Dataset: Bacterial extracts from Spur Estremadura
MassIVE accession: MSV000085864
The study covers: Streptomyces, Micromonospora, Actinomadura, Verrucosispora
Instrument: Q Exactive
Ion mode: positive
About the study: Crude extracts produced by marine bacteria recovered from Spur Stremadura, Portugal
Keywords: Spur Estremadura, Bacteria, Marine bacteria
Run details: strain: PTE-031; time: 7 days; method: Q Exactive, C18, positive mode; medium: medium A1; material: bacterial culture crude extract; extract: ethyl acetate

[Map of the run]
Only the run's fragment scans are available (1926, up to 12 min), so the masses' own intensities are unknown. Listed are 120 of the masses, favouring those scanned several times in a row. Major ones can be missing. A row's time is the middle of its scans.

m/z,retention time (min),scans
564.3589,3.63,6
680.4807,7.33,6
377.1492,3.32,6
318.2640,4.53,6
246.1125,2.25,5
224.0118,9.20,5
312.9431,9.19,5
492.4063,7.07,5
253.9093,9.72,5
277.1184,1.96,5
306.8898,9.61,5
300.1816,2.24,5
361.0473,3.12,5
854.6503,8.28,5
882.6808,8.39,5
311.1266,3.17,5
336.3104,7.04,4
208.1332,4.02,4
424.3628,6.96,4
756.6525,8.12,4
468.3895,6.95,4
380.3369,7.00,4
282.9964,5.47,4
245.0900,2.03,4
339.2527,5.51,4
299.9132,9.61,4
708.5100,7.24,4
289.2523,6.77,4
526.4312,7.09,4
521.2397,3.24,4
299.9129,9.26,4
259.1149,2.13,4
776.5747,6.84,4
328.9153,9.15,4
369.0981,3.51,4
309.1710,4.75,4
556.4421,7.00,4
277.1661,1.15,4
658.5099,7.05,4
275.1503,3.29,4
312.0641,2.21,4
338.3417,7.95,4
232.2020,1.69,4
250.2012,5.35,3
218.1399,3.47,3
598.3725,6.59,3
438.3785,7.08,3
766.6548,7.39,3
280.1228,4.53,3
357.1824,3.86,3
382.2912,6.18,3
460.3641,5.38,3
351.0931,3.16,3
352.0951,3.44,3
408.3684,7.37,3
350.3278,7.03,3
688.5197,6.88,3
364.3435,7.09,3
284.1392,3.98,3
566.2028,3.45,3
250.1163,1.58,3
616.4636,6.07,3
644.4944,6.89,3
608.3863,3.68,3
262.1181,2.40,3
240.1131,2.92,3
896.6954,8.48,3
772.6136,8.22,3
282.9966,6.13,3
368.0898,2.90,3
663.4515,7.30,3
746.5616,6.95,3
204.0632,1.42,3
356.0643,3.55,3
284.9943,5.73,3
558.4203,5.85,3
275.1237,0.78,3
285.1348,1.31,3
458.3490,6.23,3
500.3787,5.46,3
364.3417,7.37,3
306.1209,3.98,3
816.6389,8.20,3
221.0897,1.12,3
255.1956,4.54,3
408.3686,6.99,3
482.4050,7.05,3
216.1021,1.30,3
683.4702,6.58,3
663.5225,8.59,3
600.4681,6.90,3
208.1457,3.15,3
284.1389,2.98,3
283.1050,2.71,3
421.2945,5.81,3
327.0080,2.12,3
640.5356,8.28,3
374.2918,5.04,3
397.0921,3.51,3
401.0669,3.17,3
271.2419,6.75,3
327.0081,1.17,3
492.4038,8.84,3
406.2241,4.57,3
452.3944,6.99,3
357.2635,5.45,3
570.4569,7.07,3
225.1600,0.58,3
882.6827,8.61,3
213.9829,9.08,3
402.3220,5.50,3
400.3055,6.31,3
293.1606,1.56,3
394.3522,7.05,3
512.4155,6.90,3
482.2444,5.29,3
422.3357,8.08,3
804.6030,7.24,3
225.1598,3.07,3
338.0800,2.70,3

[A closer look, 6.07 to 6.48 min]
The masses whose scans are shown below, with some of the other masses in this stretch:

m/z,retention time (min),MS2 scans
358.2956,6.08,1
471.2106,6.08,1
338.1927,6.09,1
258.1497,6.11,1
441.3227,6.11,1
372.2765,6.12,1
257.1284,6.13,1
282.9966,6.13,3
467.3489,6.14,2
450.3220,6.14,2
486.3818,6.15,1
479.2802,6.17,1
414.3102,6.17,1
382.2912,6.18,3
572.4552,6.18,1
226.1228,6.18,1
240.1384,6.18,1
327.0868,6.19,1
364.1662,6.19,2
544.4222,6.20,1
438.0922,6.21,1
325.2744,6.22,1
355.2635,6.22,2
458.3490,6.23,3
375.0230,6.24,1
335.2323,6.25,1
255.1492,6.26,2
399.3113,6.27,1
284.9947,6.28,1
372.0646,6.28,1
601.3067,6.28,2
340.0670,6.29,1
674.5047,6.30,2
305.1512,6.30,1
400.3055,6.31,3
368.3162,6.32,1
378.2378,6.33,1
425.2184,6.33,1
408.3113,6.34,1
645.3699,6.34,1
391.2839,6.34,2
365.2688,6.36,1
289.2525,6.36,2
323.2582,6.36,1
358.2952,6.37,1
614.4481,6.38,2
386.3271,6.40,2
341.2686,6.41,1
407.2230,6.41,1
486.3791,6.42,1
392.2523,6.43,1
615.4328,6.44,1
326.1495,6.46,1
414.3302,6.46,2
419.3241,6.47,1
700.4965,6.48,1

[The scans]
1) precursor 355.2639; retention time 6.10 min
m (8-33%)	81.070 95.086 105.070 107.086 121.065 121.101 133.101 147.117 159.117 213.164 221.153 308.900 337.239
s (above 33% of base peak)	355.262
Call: Best ion formula, uncertain: C24H35O2+. Possibly formed in the source.
Fragment ions: 81.070 C6H9+ | 95.086 C7H11+ | 105.070 C8H9+ | 107.086 C8H11+ | 121.065 C8H9O+ | 121.101 C9H13+ | 133.101 C10H13+ | 147.117 C11H15+ | 159.117 C12H15+ (loss of C12H20O2) | 213.164 C16H21+ (loss of C8H14O2) | 221.153 C14H21O2+ (loss of C10H14) | 355.262 C24H35O2+ (precursor)

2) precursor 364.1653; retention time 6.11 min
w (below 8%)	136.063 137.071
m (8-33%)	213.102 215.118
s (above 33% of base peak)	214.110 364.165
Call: Best ion formula, uncertain: C21H22N3O3+.
Fragment ions: 137.071 C7H9N2O+ | 213.102 C13H13N2O+ (loss of C8H9NO2) | 214.110 C13H14N2O+• | 215.118 C13H15N2O+ (loss of C8H7NO2) | 364.165 C21H22N3O3+ (precursor)

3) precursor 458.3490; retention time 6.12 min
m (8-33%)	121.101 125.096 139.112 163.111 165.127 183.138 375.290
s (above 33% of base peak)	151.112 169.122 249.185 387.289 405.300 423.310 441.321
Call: Likely formula C25H44O6 ([M+NH4]+, ion C25H48NO6+).
Fragment ions: 121.101 C9H13+ | 125.096 C8H13O+ | 139.112 C9H15O+ | 151.112 C10H15O+ | 163.111 C11H15O+ | 165.127 C11H17O+ | 169.122 C10H17O2+ | 183.138 C11H19O2+ | 249.185 C16H25O2+ | 375.290 C24H39O3+ | 387.289 C25H39O3+ | 405.300 C25H41O4+ (loss of 2 H2O + NH3) | 423.310 C25H43O5+ (loss of H2O + NH3) | 441.321 C25H45O6+ (loss of NH3)

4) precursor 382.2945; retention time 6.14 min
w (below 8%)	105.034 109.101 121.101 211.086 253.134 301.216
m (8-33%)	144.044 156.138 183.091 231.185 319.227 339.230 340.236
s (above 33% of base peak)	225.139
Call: Small ions: 121.101 C9H13+, 109.101 C8H13+. Formula: undetermined. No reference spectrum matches.

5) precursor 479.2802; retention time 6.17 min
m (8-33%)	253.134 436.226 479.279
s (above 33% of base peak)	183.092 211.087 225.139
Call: Comes out with scan 3, and together they fit one molecule, C25H44O6, as [M+NH4]+ there and [M+K]+ here. Going by this scan only: Likely formula C31H34N4O ([M+H]+, ion C31H35N4O+). Class: Benzene and substituted derivatives.
Fragment ions: 183.092 C12H11N2+ | 211.087 C13H11N2O+ | 225.139 C15H17N2+ | 253.134 C16H17N2O+ | 436.226 C28H28N4O+• | 479.279 C31H35N4O+ (precursor)

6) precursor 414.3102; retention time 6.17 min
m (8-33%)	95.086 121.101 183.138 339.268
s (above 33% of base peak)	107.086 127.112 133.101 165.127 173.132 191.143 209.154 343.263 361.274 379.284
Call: Small ions: 173.132 C13H17+, 133.101 C10H13+, 121.101 C9H13+, 107.086 C8H11+, 95.086 C7H11+. Formula: undetermined. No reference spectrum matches.

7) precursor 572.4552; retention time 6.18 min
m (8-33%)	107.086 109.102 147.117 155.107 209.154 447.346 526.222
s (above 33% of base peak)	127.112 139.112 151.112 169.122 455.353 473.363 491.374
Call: Small ions: 147.117 C11H15+, 109.102 C8H13+, 107.086 C8H11+. Formula candidates: C32H62NO7+, score 0.16. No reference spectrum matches.

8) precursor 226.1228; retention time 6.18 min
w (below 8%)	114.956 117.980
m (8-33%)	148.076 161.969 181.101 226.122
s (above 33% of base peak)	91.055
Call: Ion formula C15H16NO+; adduct and structure open. Class: Benzene and substituted derivatives.
Fragment ions: 91.055 C7H7+ (loss of C8H9NO) | 148.076 C9H10NO+ (loss of C6H6) | 181.101 C14H13+ (loss of CH3NO) | 226.122 C15H16NO+ (precursor)

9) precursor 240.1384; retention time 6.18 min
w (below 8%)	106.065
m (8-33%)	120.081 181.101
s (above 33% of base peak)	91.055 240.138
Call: [M+H]+ of C16H17NO; best candidate, uncertain: N,N-dibenzylacetamide, CC(=O)N(Cc1ccccc1)Cc1ccccc1. Class: Benzene and substituted derivatives.
Structure candidates for C16H17NO [M+H]+, most likely first: 0.59 N,N-dibenzylacetamide, CC(=O)N(Cc1ccccc1)Cc1ccccc1 | 0.41 not listed
Fragment ions: 91.055 C7H7+ (loss of C9H11NO) | 106.065 C7H8N+ (loss of C9H10O) | 120.081 C8H10N+ (loss of C8H8O) | 181.101 C14H13+ (loss of C2H5NO) | 240.138 C16H18NO+ (precursor)

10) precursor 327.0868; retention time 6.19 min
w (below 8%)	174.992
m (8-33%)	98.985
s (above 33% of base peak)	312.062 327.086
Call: Likely formula C18H14O6 ([M+H]+, ion C18H15O6+).
Structure candidates for C18H14O6 [M+H]+, most likely first: 0.12 COc1ccc(-c2cc(=O)c3c(OC)c4c(cc3o2)OCO4)cc1 (in silico) | 0.04 Tlatlancuayin, COc1ccccc1-c1coc2cc3c(c(OC)c2c1=O)OCO3 | 0.03 Irisolone methyl ether, COc1ccc(-c2coc3cc4c(c(OC)c3c2=O)OCO4)cc1 | 0.81 not listed
Fragment ions: 312.062 C17H12O6+• | 327.086 C18H15O6+ (precursor)

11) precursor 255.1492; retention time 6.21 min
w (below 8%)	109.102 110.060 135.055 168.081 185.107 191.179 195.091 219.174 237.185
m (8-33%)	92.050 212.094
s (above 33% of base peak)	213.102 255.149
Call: Ion formula C16H19N2O+; adduct and structure open.
Fragment ions: 92.050 C6H6N+ (loss of C10H13NO) | 109.102 C8H13+ (loss of C8H6N2O) | 110.060 C6H8NO+ (loss of C10H11N) | 135.055 C7H7N2O+ (loss of C9H12) | 168.081 C12H10N+ (loss of C4H9NO) | 185.107 C12H13N2+ (loss of C4H6O) | 195.091 C13H11N2+ (loss of C3H8O) | 212.094 C13H12N2O+• | 213.102 C13H13N2O+ (loss of C3H6) | 255.149 C16H19N2O+ (precursor)

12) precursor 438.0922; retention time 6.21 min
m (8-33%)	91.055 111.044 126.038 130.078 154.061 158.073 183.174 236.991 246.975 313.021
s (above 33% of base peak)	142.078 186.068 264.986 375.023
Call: Best ion formula, uncertain: C20H25BrNO5+.
Fragment ions: 91.055 C7H7+ | 111.044 C6H7O2+ | 130.078 C10H10+• | 142.078 C11H10+• | 158.073 C11H10O+• | 186.068 C12H10O2+• | 236.991 C11H10BrO+ | 246.975 C12H8BrO+ (loss of C8H17NO4) | 264.986 C12H10BrO2+ (loss of C8H15NO3) | 313.021 C17H14BrO+ | 375.023 C18H16BrO4+

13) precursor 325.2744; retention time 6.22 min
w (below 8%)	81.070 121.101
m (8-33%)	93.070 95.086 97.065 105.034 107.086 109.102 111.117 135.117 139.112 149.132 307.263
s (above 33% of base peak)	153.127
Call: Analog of FA 16:1; mass difference +70.0419, +C4H6O. Ion C20H37O3+, neutral C20H36O3. The link is tentative.
Fragment ions: 81.070 C6H9+ | 93.070 C7H9+ | 95.086 C7H11+ | 97.065 C6H9O+ | 107.086 C8H11+ | 109.102 C8H13+ | 111.117 C8H15+ | 121.101 C9H13+ | 135.117 C10H15+ (loss of C10H22O3) | 139.112 C9H15O+ (loss of C11H22O2) | 149.132 C11H17+ (loss of C9H20O3) | 153.127 C10H17O+ (loss of C10H20O2) | 307.263 C20H35O2+ (loss of H2O)

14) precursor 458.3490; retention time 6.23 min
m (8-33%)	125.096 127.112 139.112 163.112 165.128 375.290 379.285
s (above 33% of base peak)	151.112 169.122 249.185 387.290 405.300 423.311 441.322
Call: Likely formula C25H44O6 ([M+NH4]+, ion C25H48NO6+).
Fragment ions: 125.096 C8H13O+ | 127.112 C8H15O+ | 139.112 C9H15O+ | 151.112 C10H15O+ | 163.112 C11H15O+ | 165.128 C11H17O+ | 169.122 C10H17O2+ | 249.185 C16H25O2+ | 375.290 C24H39O3+ | 379.285 C23H39O4+ | 387.290 C25H39O3+ | 405.300 C25H41O4+ (loss of 2 H2O + NH3) | 423.311 C25H43O5+ (loss of H2O + NH3) | 441.322 C25H45O6+ (loss of NH3)

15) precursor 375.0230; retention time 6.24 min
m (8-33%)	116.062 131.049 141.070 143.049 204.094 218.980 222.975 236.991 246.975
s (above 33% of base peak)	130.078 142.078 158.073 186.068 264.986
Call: Small ions: 141.070 C11H9+. Formula candidates: C18H16BrO4+, score 0.13. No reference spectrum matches.

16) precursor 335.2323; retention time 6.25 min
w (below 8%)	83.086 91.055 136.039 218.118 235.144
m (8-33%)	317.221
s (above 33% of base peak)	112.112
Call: Likely formula C19H30N2O3 ([M+H]+, ion C19H31N2O3+).
Fragment ions: 83.086 C6H11+ | 91.055 C7H7+ | 112.112 C7H14N+ | 136.039 C7H6NO2+ (loss of C12H25NO) | 218.118 C13H16NO2+ (loss of C6H15NO) | 235.144 C13H19N2O2+ (loss of C6H12O) | 317.221 C19H29N2O2+ (loss of H2O)

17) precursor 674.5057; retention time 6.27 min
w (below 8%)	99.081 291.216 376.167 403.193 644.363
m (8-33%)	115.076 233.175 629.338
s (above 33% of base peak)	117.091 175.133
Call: [M+NH4]+ of C33H68O12; best candidate, uncertain: PPG (11), CC(O)COC(C)COC(C)COC(C)COC(C)COC(C)COC(C)COC(C)COC(C)COC(C)COC(C)CO. Class: Organooxygen compounds.
Structure candidates for C33H68O12 [M+NH4]+, most likely first: 0.69 PPG (11), CC(O)COC(C)COC(C)COC(C)COC(C)COC(C)COC(C)COC(C)COC(C)COC(C)COC(C)CO | 0.31 not listed
Fragment ions: 99.081 C6H11O+ | 115.076 C6H11O2+ | 117.091 C6H13O2+ | 175.133 C9H19O3+ | 233.175 C12H25O4+ | 291.216 C15H31O5+

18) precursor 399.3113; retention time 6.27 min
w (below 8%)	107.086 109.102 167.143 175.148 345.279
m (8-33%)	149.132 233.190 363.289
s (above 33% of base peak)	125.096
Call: Best ion formula, uncertain: C23H43O5+.
Fragment ions: 107.086 C8H11+ | 109.102 C8H13+ | 125.096 C8H13O+ | 149.132 C11H17+ | 167.143 C11H19O+ | 175.148 C13H19+ | 345.279 C23H37O2+ (loss of 3 H2O) | 363.289 C23H39O3+ (loss of 2 H2O)

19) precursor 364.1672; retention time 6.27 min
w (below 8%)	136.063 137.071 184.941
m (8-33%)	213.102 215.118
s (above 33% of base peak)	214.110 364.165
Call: Best ion formula, uncertain: C21H22N3O3+.
Fragment ions: 137.071 C7H9N2O+ | 213.102 C13H13N2O+ (loss of C8H9NO2) | 214.110 C13H14N2O+• | 215.118 C13H15N2O+ (loss of C8H7NO2) | 364.165 C21H22N3O3+ (precursor)

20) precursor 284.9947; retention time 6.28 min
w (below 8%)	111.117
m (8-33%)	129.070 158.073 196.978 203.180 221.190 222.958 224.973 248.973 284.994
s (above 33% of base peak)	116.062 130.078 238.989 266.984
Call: Reads as metal adduct ion.

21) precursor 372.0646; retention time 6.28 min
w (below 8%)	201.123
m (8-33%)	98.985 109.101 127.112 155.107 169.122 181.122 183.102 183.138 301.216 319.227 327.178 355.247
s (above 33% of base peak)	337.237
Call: Small ions: 109.101 C8H13+. Formula: undetermined. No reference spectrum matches.

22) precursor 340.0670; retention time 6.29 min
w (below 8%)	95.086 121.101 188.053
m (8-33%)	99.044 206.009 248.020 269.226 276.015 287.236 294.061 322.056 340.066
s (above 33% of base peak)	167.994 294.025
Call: Likely formula C15H17NO4S2 ([M+H]+, ion C15H18NO4S2+). Class: Benzothiazoles.
Fragment ions: 95.086 C7H11+ | 99.044 C5H7O2+ | 121.101 C9H13+ | 167.994 C7H6NS2+ (loss of C8H12O4) | 188.053 C11H10NS+ (loss of C4H8O4S) | 206.009 C10H8NS2+ (loss of C5H10O4) | 248.020 C12H10NOS2+ (loss of C3H8O3) | 276.015 C13H10NO2S2+ | 294.025 C13H12NO3S2+ (loss of C2H6O) | 294.061 C14H16NO2S2+ (loss of CH2O2) | 322.056 C15H16NO3S2+ (loss of H2O) | 340.066 C15H18NO4S2+ (precursor)

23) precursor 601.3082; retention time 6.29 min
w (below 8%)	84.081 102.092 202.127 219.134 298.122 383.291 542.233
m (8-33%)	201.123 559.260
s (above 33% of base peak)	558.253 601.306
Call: Precursor loses C3H6 to 559.260. Small ions: 102.092 C5H12NO+, 84.081 C5H10N+. Formula: undetermined. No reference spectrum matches.

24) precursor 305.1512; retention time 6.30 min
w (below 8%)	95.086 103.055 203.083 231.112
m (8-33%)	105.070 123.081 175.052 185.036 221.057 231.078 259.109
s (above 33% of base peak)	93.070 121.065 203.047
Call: Small ions: 105.070 C8H9+, 103.055 C8H7+, 95.086 C7H11+, 93.070 C7H9+. Formula candidates: C14H26O5P+, score 0.15. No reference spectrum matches.

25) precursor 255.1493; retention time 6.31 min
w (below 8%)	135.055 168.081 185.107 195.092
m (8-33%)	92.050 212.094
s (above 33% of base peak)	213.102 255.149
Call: Likely formula C16H18N2O ([M+H]+, ion C16H19N2O+).
Structure candidates for C16H18N2O [M+H]+, most likely first: 0.19 N-[4-(N-propan-2-ylanilino)phenyl]formamide, CC(C)N(c1ccccc1)c1ccc(NC=O)cc1 | 0.11 CC(C)N(C=O)c1ccc(Nc2ccccc2)cc1 (in silico) | 0.70 not listed
Fragment ions: 92.050 C6H6N+ (loss of C10H13NO) | 135.055 C7H7N2O+ (loss of C9H12) | 168.081 C12H10N+ (loss of C4H9NO) | 185.107 C12H13N2+ (loss of C4H6O) | 195.092 C13H11N2+ (loss of C3H8O) | 212.094 C13H12N2O+• | 213.102 C13H13N2O+ (loss of C3H6) | 255.149 C16H19N2O+ (precursor)

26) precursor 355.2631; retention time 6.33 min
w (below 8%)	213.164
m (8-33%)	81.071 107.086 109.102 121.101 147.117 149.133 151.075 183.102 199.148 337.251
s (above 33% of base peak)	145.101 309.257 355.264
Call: Ion formula C24H35O2+; adduct and structure open. Class: Steroids and steroid derivatives. Possibly formed in the source.
Fragment ions: 81.071 C6H9+ | 107.086 C8H11+ | 109.102 C8H13+ | 121.101 C9H13+ | 145.101 C11H13+ | 147.117 C11H15+ | 149.133 C11H17+ | 151.075 C9H11O2+ | 199.148 C15H19+ (loss of C9H16O2) | 213.164 C16H21+ (loss of C8H14O2) | 309.257 C23H33+ (loss of CH2O2) | 337.251 C24H33O+ (loss of H2O) | 355.264 C24H35O2+ (precursor)

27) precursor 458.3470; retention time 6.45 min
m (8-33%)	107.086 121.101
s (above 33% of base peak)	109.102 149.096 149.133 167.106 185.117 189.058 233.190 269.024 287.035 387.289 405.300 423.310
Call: Precursor loses H2O + NH3 to 423.310. Small ions: 149.133 C11H17+, 121.101 C9H13+, 109.102 C8H13+, 107.086 C8H11+. Formula: undetermined. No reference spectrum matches.

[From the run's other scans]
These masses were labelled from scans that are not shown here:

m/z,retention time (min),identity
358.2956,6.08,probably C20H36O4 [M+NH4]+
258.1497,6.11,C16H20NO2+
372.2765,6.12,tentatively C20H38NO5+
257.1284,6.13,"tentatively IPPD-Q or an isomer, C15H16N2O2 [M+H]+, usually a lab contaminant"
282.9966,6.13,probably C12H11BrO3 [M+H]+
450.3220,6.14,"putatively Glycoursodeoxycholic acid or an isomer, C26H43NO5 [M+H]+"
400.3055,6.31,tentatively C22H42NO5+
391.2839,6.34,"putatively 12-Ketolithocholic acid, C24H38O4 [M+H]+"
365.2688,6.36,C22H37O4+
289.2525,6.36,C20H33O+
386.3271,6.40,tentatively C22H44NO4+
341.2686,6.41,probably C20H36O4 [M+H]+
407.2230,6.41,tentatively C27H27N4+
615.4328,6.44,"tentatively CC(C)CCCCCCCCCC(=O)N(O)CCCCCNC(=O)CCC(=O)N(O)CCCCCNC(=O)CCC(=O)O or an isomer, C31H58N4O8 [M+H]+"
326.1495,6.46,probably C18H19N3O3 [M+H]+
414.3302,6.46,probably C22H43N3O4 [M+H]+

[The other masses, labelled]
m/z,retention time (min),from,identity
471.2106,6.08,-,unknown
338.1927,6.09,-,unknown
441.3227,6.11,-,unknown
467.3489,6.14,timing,probably [M+NH4]+ of the molecule that gives 450.3220 (putatively Glycoursodeoxycholic acid or an isomer)
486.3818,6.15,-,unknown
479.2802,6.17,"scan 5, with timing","probably C31H34N4O [M+H]+, though it may just be [M+K]+ of the molecule that gives 458.3490 (C25H44O6)"
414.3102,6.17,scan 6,unknown
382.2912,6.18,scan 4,unknown
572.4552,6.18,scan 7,unknown
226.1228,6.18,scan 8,C15H16NO+
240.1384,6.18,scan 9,"tentatively N,N-dibenzylacetamide, C16H17NO [M+H]+"
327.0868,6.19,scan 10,probably C18H14O6 [M+H]+
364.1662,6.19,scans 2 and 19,tentatively C21H22N3O3+
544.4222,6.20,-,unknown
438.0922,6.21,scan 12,tentatively C20H25BrNO5+
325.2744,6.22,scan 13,C20H37O3+
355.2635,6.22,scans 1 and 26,tentatively C24H35O2+
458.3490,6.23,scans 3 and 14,probably C25H44O6 [M+NH4]+
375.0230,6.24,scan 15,unknown
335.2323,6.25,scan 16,probably C19H30N2O3 [M+H]+
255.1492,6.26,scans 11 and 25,probably C16H18N2O [M+H]+
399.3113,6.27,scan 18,tentatively C23H43O5+
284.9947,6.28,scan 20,probably a metal adduct ion
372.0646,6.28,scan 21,unknown
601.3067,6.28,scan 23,unknown
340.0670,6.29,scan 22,probably C15H17NO4S2 [M+H]+
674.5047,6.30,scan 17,"tentatively PPG (11), C33H68O12 [M+NH4]+, usually a lab contaminant"
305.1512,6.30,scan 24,unknown
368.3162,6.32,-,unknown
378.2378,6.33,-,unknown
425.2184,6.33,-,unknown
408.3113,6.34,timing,probably [M+NH4]+ of the molecule that gives 391.2839 (putatively 12-Ketolithocholic acid)
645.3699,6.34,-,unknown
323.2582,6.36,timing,probably [M+H-H2O]+ of the molecule that gives 341.2686 (C20H36O4)
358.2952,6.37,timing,probably [M+NH4]+ of the molecule that gives 341.2686 (C20H36O4)
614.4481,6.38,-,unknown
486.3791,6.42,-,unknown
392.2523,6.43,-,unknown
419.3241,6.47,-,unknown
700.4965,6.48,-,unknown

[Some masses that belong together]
- At 6.14 min, 2 masses probably come from one molecule, putatively Glycoursodeoxycholic acid or an isomer (C26H43NO5): 450.3220 [M+H]+ and 467.3489 [M+NH4]+.
- At 6.34 min, 2 masses probably come from one molecule, putatively 12-Ketolithocholic acid (C24H38O4): 391.2839 [M+H]+ and 408.3113 [M+NH4]+.
- At 6.41 min, 3 masses probably come from one molecule, C20H36O4: 341.2686 [M+H]+, 358.2952 [M+NH4]+ and 323.2582 [M+H-H2O]+.